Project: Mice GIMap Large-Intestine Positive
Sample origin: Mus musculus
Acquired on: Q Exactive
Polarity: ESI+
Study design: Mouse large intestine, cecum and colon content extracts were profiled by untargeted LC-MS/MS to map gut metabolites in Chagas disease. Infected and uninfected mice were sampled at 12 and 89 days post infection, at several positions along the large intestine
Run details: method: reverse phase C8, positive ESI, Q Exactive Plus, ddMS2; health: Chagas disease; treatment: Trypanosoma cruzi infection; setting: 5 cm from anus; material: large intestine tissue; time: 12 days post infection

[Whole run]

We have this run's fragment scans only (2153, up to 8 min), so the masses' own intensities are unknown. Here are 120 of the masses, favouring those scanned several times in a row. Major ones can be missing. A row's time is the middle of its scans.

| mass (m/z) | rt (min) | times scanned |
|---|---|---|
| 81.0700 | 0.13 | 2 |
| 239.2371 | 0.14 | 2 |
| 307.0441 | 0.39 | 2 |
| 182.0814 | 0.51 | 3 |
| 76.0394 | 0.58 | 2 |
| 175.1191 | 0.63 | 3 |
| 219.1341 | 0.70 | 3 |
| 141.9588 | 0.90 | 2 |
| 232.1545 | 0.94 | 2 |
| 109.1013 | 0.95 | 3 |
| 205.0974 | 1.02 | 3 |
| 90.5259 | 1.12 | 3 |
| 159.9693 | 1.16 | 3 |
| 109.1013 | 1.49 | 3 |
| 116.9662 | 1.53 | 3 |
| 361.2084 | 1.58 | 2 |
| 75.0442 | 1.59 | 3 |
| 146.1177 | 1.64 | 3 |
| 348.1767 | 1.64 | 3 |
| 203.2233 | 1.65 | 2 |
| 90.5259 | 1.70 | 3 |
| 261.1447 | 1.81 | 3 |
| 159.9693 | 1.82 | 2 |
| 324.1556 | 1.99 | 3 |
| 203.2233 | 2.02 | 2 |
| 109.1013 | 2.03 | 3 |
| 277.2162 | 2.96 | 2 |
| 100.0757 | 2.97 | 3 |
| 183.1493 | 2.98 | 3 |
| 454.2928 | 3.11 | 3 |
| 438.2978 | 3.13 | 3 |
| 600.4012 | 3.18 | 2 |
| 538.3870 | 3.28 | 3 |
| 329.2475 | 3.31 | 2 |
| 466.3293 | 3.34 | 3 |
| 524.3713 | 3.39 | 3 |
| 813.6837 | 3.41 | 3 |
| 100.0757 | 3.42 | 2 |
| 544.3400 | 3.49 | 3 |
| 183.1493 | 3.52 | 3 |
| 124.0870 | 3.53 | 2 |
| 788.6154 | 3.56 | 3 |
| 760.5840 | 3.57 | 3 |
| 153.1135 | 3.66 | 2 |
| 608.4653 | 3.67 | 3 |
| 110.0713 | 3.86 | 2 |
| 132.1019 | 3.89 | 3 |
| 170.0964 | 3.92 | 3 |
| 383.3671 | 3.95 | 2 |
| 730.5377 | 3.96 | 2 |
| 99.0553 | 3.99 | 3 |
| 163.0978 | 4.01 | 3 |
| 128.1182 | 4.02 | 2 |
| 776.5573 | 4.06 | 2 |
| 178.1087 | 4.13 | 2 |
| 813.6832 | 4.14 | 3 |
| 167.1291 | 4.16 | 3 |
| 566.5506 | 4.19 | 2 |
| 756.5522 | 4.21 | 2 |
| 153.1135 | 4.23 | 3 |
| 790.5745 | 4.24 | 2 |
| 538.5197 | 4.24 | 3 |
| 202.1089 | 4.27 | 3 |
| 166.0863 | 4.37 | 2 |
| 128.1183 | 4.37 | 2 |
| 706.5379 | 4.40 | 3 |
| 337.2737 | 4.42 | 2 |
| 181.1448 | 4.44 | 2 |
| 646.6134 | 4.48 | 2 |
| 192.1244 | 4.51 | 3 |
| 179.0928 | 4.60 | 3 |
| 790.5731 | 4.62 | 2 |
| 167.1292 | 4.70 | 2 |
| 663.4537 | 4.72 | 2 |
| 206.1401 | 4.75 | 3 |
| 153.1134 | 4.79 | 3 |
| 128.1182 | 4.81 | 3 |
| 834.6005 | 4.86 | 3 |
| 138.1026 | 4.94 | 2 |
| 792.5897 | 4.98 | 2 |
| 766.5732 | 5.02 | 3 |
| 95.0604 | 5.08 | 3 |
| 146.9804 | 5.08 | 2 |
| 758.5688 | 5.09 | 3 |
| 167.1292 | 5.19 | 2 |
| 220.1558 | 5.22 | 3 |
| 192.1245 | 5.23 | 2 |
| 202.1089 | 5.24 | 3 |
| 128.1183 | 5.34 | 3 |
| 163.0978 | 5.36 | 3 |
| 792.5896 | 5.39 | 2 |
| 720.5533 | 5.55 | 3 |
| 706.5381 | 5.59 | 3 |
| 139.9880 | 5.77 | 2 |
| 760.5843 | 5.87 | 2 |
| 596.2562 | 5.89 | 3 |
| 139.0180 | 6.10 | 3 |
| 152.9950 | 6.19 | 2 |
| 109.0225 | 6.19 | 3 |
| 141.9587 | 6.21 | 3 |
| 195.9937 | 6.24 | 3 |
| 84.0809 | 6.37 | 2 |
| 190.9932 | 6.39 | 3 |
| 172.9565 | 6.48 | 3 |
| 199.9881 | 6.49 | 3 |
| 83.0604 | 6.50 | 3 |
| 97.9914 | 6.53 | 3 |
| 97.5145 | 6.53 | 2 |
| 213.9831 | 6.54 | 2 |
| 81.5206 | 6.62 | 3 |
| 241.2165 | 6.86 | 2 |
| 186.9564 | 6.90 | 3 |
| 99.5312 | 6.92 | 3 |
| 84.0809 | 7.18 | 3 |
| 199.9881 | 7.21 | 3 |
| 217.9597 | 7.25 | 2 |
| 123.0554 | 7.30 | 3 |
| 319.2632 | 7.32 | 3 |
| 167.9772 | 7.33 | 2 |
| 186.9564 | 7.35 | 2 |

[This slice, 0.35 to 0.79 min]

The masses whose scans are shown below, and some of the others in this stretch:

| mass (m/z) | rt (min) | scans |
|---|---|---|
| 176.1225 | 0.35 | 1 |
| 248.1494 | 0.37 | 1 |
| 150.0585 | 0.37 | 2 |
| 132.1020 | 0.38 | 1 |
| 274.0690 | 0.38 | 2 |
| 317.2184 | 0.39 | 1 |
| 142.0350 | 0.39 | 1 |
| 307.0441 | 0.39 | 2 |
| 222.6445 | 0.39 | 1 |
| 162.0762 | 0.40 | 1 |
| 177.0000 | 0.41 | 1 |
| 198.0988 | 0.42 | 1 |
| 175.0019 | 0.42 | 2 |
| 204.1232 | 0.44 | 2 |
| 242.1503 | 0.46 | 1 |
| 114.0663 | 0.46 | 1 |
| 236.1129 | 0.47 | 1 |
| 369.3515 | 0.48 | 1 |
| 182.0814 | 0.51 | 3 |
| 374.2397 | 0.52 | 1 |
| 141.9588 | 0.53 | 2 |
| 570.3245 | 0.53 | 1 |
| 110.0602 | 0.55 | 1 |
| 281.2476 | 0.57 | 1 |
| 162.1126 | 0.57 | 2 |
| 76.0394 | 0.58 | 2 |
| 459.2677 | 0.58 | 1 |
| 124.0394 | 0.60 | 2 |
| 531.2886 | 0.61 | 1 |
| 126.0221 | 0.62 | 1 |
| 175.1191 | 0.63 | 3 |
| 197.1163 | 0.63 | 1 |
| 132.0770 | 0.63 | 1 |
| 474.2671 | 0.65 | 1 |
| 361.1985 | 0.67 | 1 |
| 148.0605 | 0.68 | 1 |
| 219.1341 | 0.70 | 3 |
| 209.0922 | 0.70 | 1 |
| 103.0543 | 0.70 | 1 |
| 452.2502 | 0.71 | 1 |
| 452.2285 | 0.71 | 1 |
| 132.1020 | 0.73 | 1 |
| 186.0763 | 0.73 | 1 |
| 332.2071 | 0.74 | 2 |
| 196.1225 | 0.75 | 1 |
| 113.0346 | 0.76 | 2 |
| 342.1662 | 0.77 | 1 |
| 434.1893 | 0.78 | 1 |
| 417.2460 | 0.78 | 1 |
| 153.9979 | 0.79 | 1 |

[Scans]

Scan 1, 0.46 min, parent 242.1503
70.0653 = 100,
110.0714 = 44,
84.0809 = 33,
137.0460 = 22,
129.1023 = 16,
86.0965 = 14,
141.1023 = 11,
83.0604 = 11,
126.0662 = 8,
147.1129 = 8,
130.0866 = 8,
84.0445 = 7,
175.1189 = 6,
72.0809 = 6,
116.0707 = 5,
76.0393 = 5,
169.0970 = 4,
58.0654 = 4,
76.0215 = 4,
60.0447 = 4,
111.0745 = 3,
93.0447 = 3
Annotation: Best ion formula, uncertain: C11H20N3O3+. This ion alone may not settle the call.
Peak formulas, by exact mass:
m/z 70.0653 C4H8N+
m/z 72.0809 C4H10N+
m/z 76.0393 C2H6NO2+
m/z 83.0604 C4H7N2+
m/z 84.0445 C4H6NO+
m/z 84.0809 C5H10N+
m/z 86.0965 C5H12N+
m/z 110.0714 C5H8N3+
m/z 116.0707 C5H10NO2+
m/z 126.0662 C5H8N3O+
m/z 129.1023 C6H13N2O+
m/z 130.0866 C6H12NO2+
m/z 141.1023 C7H13N2O+
m/z 147.1129 C6H15N2O2+ (loss of C5H5NO)
m/z 169.0970 C8H13N2O2+ (loss of C3H7NO)

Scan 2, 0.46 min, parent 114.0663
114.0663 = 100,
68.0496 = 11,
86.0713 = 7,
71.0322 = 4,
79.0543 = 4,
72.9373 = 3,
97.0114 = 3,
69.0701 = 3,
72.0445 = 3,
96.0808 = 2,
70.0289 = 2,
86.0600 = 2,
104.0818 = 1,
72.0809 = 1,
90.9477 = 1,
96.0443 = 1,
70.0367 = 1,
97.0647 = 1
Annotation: The ion is C4H8N3O+.

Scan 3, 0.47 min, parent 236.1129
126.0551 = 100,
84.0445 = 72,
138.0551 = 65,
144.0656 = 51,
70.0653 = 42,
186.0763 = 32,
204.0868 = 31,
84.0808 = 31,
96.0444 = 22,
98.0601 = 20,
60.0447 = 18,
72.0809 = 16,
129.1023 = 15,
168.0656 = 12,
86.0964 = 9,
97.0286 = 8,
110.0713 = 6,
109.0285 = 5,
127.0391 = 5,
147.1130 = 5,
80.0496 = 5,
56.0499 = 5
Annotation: [M+H]+ of C9H17NO6; probably Methyl 2-acetamido-2-deoxy-glucopyranoside, COC1OC(CO)C(O)C(O)C1NC(C)=O or a near isomer. Class: Organooxygen compounds.
Peak formulas, by exact mass:
m/z 56.0499 C3H6N+
m/z 60.0447 C2H6NO+
m/z 70.0653 C4H8N+
m/z 72.0809 C4H10N+
m/z 80.0496 C5H6N+
m/z 84.0445 C4H6NO+
m/z 84.0808 C5H10N+
m/z 86.0964 C5H12N+
m/z 96.0444 C5H6NO+
m/z 97.0286 C5H5O2+
m/z 98.0601 C5H8NO+
m/z 109.0285 C6H5O2+
m/z 126.0551 C6H8NO2+
m/z 127.0391 C6H7O3+
m/z 138.0551 C7H8NO2+
m/z 144.0656 C6H10NO3+ (loss of C3H8O3)
m/z 168.0656 C8H10NO3+
m/z 186.0763 C8H12NO4+
m/z 204.0868 C8H14NO5+ (loss of CH4O)
Ranked candidates for C9H17NO6 [M+H]+:
Methyl 2-acetamido-2-deoxy-glucopyranoside, COC1OC(CO)C(O)C(O)C1NC(C)=O, p=29%
COC1OC(CO)C(O)C(NC(C)=O)C1O, p=4%
COC1OC(C(O)CO)C(O)C1NC(C)=O, p=3%
other, p=64%

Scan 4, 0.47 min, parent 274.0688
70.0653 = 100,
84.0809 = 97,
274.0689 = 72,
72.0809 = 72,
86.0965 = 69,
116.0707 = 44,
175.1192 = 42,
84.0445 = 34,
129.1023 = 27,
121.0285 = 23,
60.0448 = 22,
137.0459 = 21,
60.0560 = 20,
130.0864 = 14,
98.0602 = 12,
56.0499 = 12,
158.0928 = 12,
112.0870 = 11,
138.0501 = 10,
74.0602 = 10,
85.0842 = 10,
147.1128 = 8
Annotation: Best ion formula, uncertain: C9H17KNO6+. This ion alone may not settle the call.
Peak formulas, by exact mass:
m/z 56.0499 C3H6N+
m/z 60.0448 C2H6NO+
m/z 70.0653 C4H8N+
m/z 72.0809 C4H10N+
m/z 74.0602 C3H8NO+
m/z 84.0445 C4H6NO+
m/z 84.0809 C5H10N+
m/z 86.0965 C5H12N+
m/z 98.0602 C5H8NO+
m/z 116.0707 C5H10NO2+
m/z 121.0285 C7H5O2+
m/z 130.0864 C6H12NO2+
m/z 274.0689 C9H17KNO6+ (precursor)

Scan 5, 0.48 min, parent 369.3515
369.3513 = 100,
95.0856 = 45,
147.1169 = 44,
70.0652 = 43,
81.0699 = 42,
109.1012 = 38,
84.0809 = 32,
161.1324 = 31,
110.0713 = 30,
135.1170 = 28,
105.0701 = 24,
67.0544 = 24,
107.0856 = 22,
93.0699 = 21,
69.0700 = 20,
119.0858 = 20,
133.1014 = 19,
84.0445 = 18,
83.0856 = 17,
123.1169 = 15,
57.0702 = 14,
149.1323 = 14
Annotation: Fragments with one fitting formula: 161.1324 C12H17+, 149.1323 C11H17+, 147.1169 C11H15+, 135.1170 C10H15+, 133.1014 C10H13+, 123.1169 C9H15+, 119.0858 C9H11+, 110.0713 C5H8N3+, 109.1012 C8H13+, 107.0856 C8H11+, 105.0701 C8H9+, 95.0856 C7H11+, 93.0699 C7H9+, 84.0809 C5H10N+, 84.0445 C4H6NO+, 83.0856 C6H11+, 81.0699 C6H9+, 70.0652 C4H8N+, 69.0700 C5H9+, 67.0544 C5H7+, 57.0702 C4H9+. Often a marker: 110.0713 (histidine immonium), 84.0809 (lysine or pipecolate immonium), 84.0445 (glutamate or glutamine fragment); isomers are possible.

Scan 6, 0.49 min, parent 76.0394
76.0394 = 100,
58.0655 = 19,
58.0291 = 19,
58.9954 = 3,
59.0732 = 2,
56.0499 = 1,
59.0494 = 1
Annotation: C2H6NO2+; most likely C2H5NO2 as [M+H]+. No structure assigned.

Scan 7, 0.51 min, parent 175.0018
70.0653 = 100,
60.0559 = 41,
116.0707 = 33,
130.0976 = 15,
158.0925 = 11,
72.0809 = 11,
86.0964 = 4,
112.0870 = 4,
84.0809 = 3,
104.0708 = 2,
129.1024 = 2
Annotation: Not annotated.

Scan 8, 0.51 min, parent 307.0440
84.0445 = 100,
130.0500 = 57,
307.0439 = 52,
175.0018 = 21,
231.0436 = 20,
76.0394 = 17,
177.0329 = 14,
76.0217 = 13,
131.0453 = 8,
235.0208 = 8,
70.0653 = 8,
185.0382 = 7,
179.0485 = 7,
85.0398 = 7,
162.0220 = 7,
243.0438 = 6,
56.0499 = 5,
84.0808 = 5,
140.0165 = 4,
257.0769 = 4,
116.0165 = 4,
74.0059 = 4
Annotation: Tentative formulas, best first: C8H12N4O7P+, score 0.34. Mass differences fit C5H8O4 to 175.0018. Fragments with one fitting formula: 130.0500 C5H8NO3+, 85.0398 C3H5N2O+, 84.0445 C4H6NO+, 76.0394 C2H6NO2+, 70.0653 C4H8N+, 56.0499 C3H6N+. Often a marker: 84.0445 (glutamate or glutamine fragment); isomers are possible.

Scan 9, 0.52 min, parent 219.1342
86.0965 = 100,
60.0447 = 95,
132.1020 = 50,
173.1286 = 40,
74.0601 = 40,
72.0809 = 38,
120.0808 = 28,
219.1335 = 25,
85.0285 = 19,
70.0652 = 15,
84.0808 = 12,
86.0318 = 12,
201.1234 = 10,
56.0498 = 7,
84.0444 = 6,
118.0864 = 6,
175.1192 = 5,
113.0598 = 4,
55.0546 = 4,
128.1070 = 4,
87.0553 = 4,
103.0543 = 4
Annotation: C9H19N2O4+; most likely C9H18N2O4 as [M+H]+. No structure assigned. Class: Carboxylic acids and derivatives.
Peak formulas, by exact mass:
m/z 55.0546 C4H7+
m/z 56.0498 C3H6N+
m/z 60.0447 C2H6NO+
m/z 70.0652 C4H8N+
m/z 72.0809 C4H10N+
m/z 74.0601 C3H8NO+
m/z 84.0444 C4H6NO+
m/z 84.0808 C5H10N+
m/z 85.0285 C4H5O2+
m/z 86.0965 C5H12N+
m/z 87.0553 C3H7N2O+
m/z 113.0598 C6H9O2+
m/z 118.0864 C5H12NO2+
m/z 120.0808 C8H10N+
m/z 128.1070 C7H14NO+ (loss of C2H5NO3)
m/z 132.1020 C6H14NO2+ (loss of C3H5NO2)
m/z 173.1286 C8H17N2O2+ (loss of CH2O2)
m/z 201.1234 C9H17N2O3+ (loss of H2O)
m/z 219.1335 C9H19N2O4+ (precursor)

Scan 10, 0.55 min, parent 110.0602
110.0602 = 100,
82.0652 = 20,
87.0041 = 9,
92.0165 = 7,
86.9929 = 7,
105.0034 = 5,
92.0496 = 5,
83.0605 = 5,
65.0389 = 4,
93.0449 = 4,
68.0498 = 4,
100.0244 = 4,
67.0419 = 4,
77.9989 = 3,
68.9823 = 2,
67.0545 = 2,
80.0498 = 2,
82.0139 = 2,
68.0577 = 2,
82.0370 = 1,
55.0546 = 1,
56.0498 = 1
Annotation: The ion is C6H8NO+.

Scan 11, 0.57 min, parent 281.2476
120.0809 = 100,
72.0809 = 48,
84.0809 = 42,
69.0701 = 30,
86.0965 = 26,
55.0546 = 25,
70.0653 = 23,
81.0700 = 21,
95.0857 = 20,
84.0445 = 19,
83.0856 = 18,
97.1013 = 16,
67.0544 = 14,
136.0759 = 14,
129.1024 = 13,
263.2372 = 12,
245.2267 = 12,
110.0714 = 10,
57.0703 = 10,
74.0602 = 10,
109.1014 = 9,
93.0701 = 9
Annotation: Mass differences fit H2O to 263.2372, 2 H2O to 245.2267. Fragments with one fitting formula: 109.1014 C8H13+, 97.1013 C7H13+, 95.0857 C7H11+, 93.0701 C7H9+, 83.0856 C6H11+, 81.0700 C6H9+, 74.0602 C3H8NO+, 72.0809 C4H10N+, 70.0653 C4H8N+, 69.0701 C5H9+, 67.0544 C5H7+, 57.0703 C4H9+, 55.0546 C4H7+. Often a marker: 70.0653 (proline immonium); isomers are possible.

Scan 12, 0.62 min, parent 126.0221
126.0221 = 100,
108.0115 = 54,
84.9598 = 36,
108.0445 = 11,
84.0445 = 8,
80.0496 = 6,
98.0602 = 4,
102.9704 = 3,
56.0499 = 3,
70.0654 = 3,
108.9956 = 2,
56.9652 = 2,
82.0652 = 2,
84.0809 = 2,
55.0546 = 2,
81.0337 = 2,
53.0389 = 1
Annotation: Best structure, with high confidence: Taurine, NCCS(=O)(=O)O (C2H7NO3S, [M+H]+).

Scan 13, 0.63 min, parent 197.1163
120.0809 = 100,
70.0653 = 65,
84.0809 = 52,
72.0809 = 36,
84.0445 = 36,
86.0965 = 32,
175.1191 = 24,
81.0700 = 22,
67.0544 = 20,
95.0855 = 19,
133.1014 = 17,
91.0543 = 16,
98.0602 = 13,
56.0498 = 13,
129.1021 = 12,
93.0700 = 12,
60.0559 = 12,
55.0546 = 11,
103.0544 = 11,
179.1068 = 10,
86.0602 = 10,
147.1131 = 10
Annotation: Mass differences fit H2O to 179.1068, CH2O2 + H2O to 133.1014. Fragments with one fitting formula: 133.1014 C10H13+, 129.1021 C6H13N2O+, 120.0809 C8H10N+, 95.0855 C7H11+, 93.0700 C7H9+, 91.0543 C7H7+, 86.0965 C5H12N+, 81.0700 C6H9+, 72.0809 C4H10N+, 67.0544 C5H7+, 55.0546 C4H7+. Often a marker: 120.0809 (phenylalanine immonium), 91.0543 (benzyl or tropylium), 86.0965 (leucine or isoleucine immonium); isomers are possible.

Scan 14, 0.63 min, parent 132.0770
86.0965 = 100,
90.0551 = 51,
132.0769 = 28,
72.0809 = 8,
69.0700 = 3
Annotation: The ion is C4H10N3O2+. Much of the strong signal is not assigned to this ion.

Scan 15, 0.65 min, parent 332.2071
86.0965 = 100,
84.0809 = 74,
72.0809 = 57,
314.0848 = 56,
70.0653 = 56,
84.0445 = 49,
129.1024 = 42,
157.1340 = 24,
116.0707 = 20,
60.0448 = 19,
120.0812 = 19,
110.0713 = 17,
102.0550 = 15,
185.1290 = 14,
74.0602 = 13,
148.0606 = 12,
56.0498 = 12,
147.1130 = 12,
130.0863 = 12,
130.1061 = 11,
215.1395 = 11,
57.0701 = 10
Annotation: C16H30NO6+; most likely C16H29NO6 as [M+H]+. No structure assigned.
Peak formulas, by exact mass:
m/z 56.0498 C3H6N+
m/z 57.0701 C4H9+
m/z 60.0448 C2H6NO+
m/z 70.0653 C4H8N+
m/z 72.0809 C4H10N+
m/z 74.0602 C3H8NO+
m/z 84.0445 C4H6NO+
m/z 84.0809 C5H10N+
m/z 86.0965 C5H12N+
m/z 102.0550 C4H8NO2+
m/z 116.0707 C5H10NO2+
m/z 120.0812 C8H10N+
m/z 130.0863 C6H12NO2+
m/z 148.0606 C5H10NO4+
Ranked candidates for C16H29NO6 [M+H]+:
3-hydroxyundecanoyl glutamic acid, CCCCCCCCC(O)CC(=O)NC(CCC(=O)O)C(=O)O (in silico), p=16%
other, p=84%

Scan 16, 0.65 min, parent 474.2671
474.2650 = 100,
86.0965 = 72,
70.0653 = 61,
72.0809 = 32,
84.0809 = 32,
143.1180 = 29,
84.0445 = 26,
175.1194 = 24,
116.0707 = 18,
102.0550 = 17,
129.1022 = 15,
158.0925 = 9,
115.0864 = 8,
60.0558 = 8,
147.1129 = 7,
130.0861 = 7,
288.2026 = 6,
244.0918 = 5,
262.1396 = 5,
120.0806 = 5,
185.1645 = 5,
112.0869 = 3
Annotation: Best ion formula, uncertain: C19H36N7O7+. This ion alone may not settle the call.
Peak formulas, by exact mass:
m/z 70.0653 C4H8N+
m/z 72.0809 C4H10N+
m/z 84.0445 C4H6NO+
m/z 84.0809 C5H10N+
m/z 86.0965 C5H12N+
m/z 102.0550 C4H8NO2+
m/z 112.0869 C5H10N3+
m/z 115.0864 C5H11N2O+
m/z 116.0707 C5H10NO2+
m/z 120.0806 C8H10N+
m/z 129.1022 C6H13N2O+
m/z 130.0861 C6H12NO2+
m/z 143.1180 C7H15N2O+
m/z 147.1129 C6H15N2O2+
m/z 158.0925 C6H12N3O2+
m/z 175.1194 C6H15N4O2+
m/z 185.1645 C10H21N2O+
m/z 262.1396 C10H20N3O5+
m/z 288.2026 C12H26N5O3+
m/z 474.2650 C19H36N7O7+ (precursor)

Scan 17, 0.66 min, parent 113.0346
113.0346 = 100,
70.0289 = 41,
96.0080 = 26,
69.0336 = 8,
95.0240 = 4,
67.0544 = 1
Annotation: [M+H]+ of C4H4N2O2; a weak lead is Uracil, O=c1cc[nH]c(=O)[nH]1 or something close to it. Class: Diazines.
Peak formulas, by exact mass:
m/z 70.0289 C3H4NO+ (loss of HNCO)
m/z 95.0240 C4H3N2O+ (loss of H2O)
m/z 96.0080 C4H2NO2+ (loss of NH3)
m/z 113.0346 C4H5N2O2+ (precursor)
Ranked candidates for C4H4N2O2 [M+H]+:
Uracil, O=c1cc[nH]c(=O)[nH]1, p=44%
other, p=56%

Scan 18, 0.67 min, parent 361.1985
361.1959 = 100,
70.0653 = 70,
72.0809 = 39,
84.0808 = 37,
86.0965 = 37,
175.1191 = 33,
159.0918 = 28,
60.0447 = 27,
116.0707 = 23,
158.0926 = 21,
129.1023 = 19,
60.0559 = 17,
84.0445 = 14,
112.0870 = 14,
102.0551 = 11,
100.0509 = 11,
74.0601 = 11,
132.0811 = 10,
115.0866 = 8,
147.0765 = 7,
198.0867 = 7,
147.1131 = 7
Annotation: Tentative formulas, best first: C17H25N6O3+, score 0.73. Top candidate: [M+H]+ of C17H24N6O3. Under C17H25N6O3+: fragments: 198.0867 C8H12N3O3+, 175.1191 C6H15N4O2+, 159.0918 C10H11N2+, 158.0926 C6H12N3O2+, 147.1131 C6H15N2O2+, 147.0765 C5H11N2O3+, 132.0811 C9H10N+, 129.1023 C6H13N2O+, 116.0707 C5H10NO2+, 115.0866 C5H11N2O+, 112.0870 C5H10N3+, 102.0551 C4H8NO2+, 100.0509 C3H6N3O+, 86.0965 C5H12N+, 84.0808 C5H10N+, 84.0445 C4H6NO+, 74.0601 C3H8NO+, 72.0809 C4H10N+, 70.0653 C4H8N+, 60.0447 C2H6NO+.

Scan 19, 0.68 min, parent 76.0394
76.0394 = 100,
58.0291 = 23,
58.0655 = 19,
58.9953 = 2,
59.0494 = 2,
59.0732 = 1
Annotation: C2H6NO2+; most likely C2H5NO2 as [M+H]+. No structure assigned. Class: Carboxylic acids and derivatives.
Peak formulas, by exact mass:
m/z 58.0291 C2H4NO+ (loss of H2O)
m/z 76.0394 C2H6NO2+ (precursor)
Ranked candidates for C2H5NO2 [M+H]+:
Glycine, NCC(=O)O, p=43%
2-hydroxyacetamide, NC(=O)CO, p=3%
other, p=54%

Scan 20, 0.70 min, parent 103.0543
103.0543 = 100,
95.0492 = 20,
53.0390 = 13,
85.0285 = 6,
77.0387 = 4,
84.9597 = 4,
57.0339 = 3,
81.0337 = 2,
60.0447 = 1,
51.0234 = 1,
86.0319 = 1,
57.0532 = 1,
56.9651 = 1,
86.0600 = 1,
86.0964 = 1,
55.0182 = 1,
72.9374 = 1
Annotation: The ion is C8H7+. A better scan would help confirm this.

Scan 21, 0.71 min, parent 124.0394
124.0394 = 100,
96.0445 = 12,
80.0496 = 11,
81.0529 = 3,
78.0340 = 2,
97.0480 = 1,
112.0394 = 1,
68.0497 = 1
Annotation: [M+H]+ of C6H5NO2; probably nicotinic acid, O=C(O)c1cccnc1 or a near isomer. Class: Pyridines and derivatives.
Peak formulas, by exact mass:
m/z 68.0497 C4H6N+ (loss of C2O2)
m/z 78.0340 C5H4N+ (loss of CH2O2)
m/z 80.0496 C5H6N+ (loss of CO2)
m/z 96.0445 C5H6NO+ (loss of CO)
m/z 124.0394 C6H6NO2+ (precursor)
Ranked candidates for C6H5NO2 [M+H]+:
nicotinic acid, O=C(O)c1cccnc1, p=38%
Isonicotinic acid, O=C(O)c1ccncc1, p=7%
1,4-dihydrofuro[3,4-b]pyrrol-6-one, O=C1OCc2cc[nH]c21, p=3%
other, p=52%

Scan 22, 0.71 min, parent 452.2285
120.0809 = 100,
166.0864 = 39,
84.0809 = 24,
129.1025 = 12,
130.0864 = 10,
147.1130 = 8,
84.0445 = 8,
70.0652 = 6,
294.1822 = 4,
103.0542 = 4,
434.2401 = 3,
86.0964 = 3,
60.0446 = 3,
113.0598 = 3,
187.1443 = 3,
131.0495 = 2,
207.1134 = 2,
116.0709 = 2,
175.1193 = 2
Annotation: Fragments with one fitting formula: 147.1130 C6H15N2O2+, 130.0864 C6H12NO2+, 129.1025 C6H13N2O+, 120.0809 C8H10N+, 84.0809 C5H10N+, 84.0445 C4H6NO+, 70.0652 C4H8N+. Often a marker: 120.0809 (phenylalanine immonium), 84.0809 (lysine or pipecolate immonium); isomers are possible.

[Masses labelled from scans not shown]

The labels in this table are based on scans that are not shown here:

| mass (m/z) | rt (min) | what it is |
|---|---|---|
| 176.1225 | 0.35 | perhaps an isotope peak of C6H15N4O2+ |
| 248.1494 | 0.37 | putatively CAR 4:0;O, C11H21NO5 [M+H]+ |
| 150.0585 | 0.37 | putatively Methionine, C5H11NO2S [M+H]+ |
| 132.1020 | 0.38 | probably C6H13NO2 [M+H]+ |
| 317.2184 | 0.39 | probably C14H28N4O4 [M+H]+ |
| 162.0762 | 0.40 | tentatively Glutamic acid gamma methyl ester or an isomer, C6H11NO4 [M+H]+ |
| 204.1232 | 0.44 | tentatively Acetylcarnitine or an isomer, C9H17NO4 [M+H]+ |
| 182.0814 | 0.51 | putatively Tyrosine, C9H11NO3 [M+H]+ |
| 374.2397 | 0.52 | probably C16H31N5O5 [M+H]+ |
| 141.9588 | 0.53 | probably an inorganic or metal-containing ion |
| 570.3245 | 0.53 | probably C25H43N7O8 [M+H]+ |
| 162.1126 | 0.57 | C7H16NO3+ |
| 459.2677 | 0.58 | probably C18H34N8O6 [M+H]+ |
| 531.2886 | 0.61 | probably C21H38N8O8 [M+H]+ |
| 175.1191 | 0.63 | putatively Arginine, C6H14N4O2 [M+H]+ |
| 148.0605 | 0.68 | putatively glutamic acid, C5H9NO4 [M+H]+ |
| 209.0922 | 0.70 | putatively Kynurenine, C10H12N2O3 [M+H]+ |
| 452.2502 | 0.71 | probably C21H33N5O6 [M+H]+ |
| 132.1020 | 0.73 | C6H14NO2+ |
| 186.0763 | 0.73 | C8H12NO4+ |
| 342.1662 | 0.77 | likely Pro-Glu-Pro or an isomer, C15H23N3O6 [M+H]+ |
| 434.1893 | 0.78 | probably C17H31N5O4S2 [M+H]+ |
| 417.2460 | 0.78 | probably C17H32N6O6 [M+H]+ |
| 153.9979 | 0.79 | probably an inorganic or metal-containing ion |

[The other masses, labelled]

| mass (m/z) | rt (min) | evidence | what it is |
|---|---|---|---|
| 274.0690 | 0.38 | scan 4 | tentatively C9H17KNO6+ |
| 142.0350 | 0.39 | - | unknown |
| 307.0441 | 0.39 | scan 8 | unknown |
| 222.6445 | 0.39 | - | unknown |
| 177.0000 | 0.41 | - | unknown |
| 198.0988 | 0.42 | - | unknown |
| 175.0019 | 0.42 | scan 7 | unknown |
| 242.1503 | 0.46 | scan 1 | tentatively C11H20N3O3+ |
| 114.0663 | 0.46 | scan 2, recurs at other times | probably C4H8N3O+ (perhaps background, or a peak's tail) |
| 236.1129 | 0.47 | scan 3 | likely Methyl 2-acetamido-2-deoxy-glucopyranoside or an isomer, C9H17NO6 [M+H]+ |
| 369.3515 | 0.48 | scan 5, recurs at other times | unknown (perhaps background, or a peak's tail) |
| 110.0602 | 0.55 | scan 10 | probably C6H8NO+ |
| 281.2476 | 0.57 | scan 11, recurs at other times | unknown (perhaps background, or a peak's tail) |
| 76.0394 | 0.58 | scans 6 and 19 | probably C2H5NO2 [M+H]+ |
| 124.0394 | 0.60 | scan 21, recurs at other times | likely nicotinic acid or an isomer, C6H5NO2 [M+H]+ (perhaps background, or a peak's tail) |
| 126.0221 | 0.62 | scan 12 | likely Taurine, C2H7NO3S [M+H]+ |
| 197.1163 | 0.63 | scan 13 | unknown |
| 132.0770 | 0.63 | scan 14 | probably C4H10N3O2+ (the spectrum may be mixed) |
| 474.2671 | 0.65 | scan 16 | tentatively C19H36N7O7+ |
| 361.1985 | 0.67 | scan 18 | unknown |
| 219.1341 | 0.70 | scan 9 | probably C9H18N2O4 [M+H]+ |
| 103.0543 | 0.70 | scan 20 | probably C8H7+ |
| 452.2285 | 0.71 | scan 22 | unknown |
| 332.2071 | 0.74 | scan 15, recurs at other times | probably C16H29NO6 [M+H]+ (perhaps background, or a peak's tail) |
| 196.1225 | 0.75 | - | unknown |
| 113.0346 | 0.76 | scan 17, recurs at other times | tentatively Uracil or an isomer, C4H4N2O2 [M+H]+ (perhaps background, or a peak's tail) |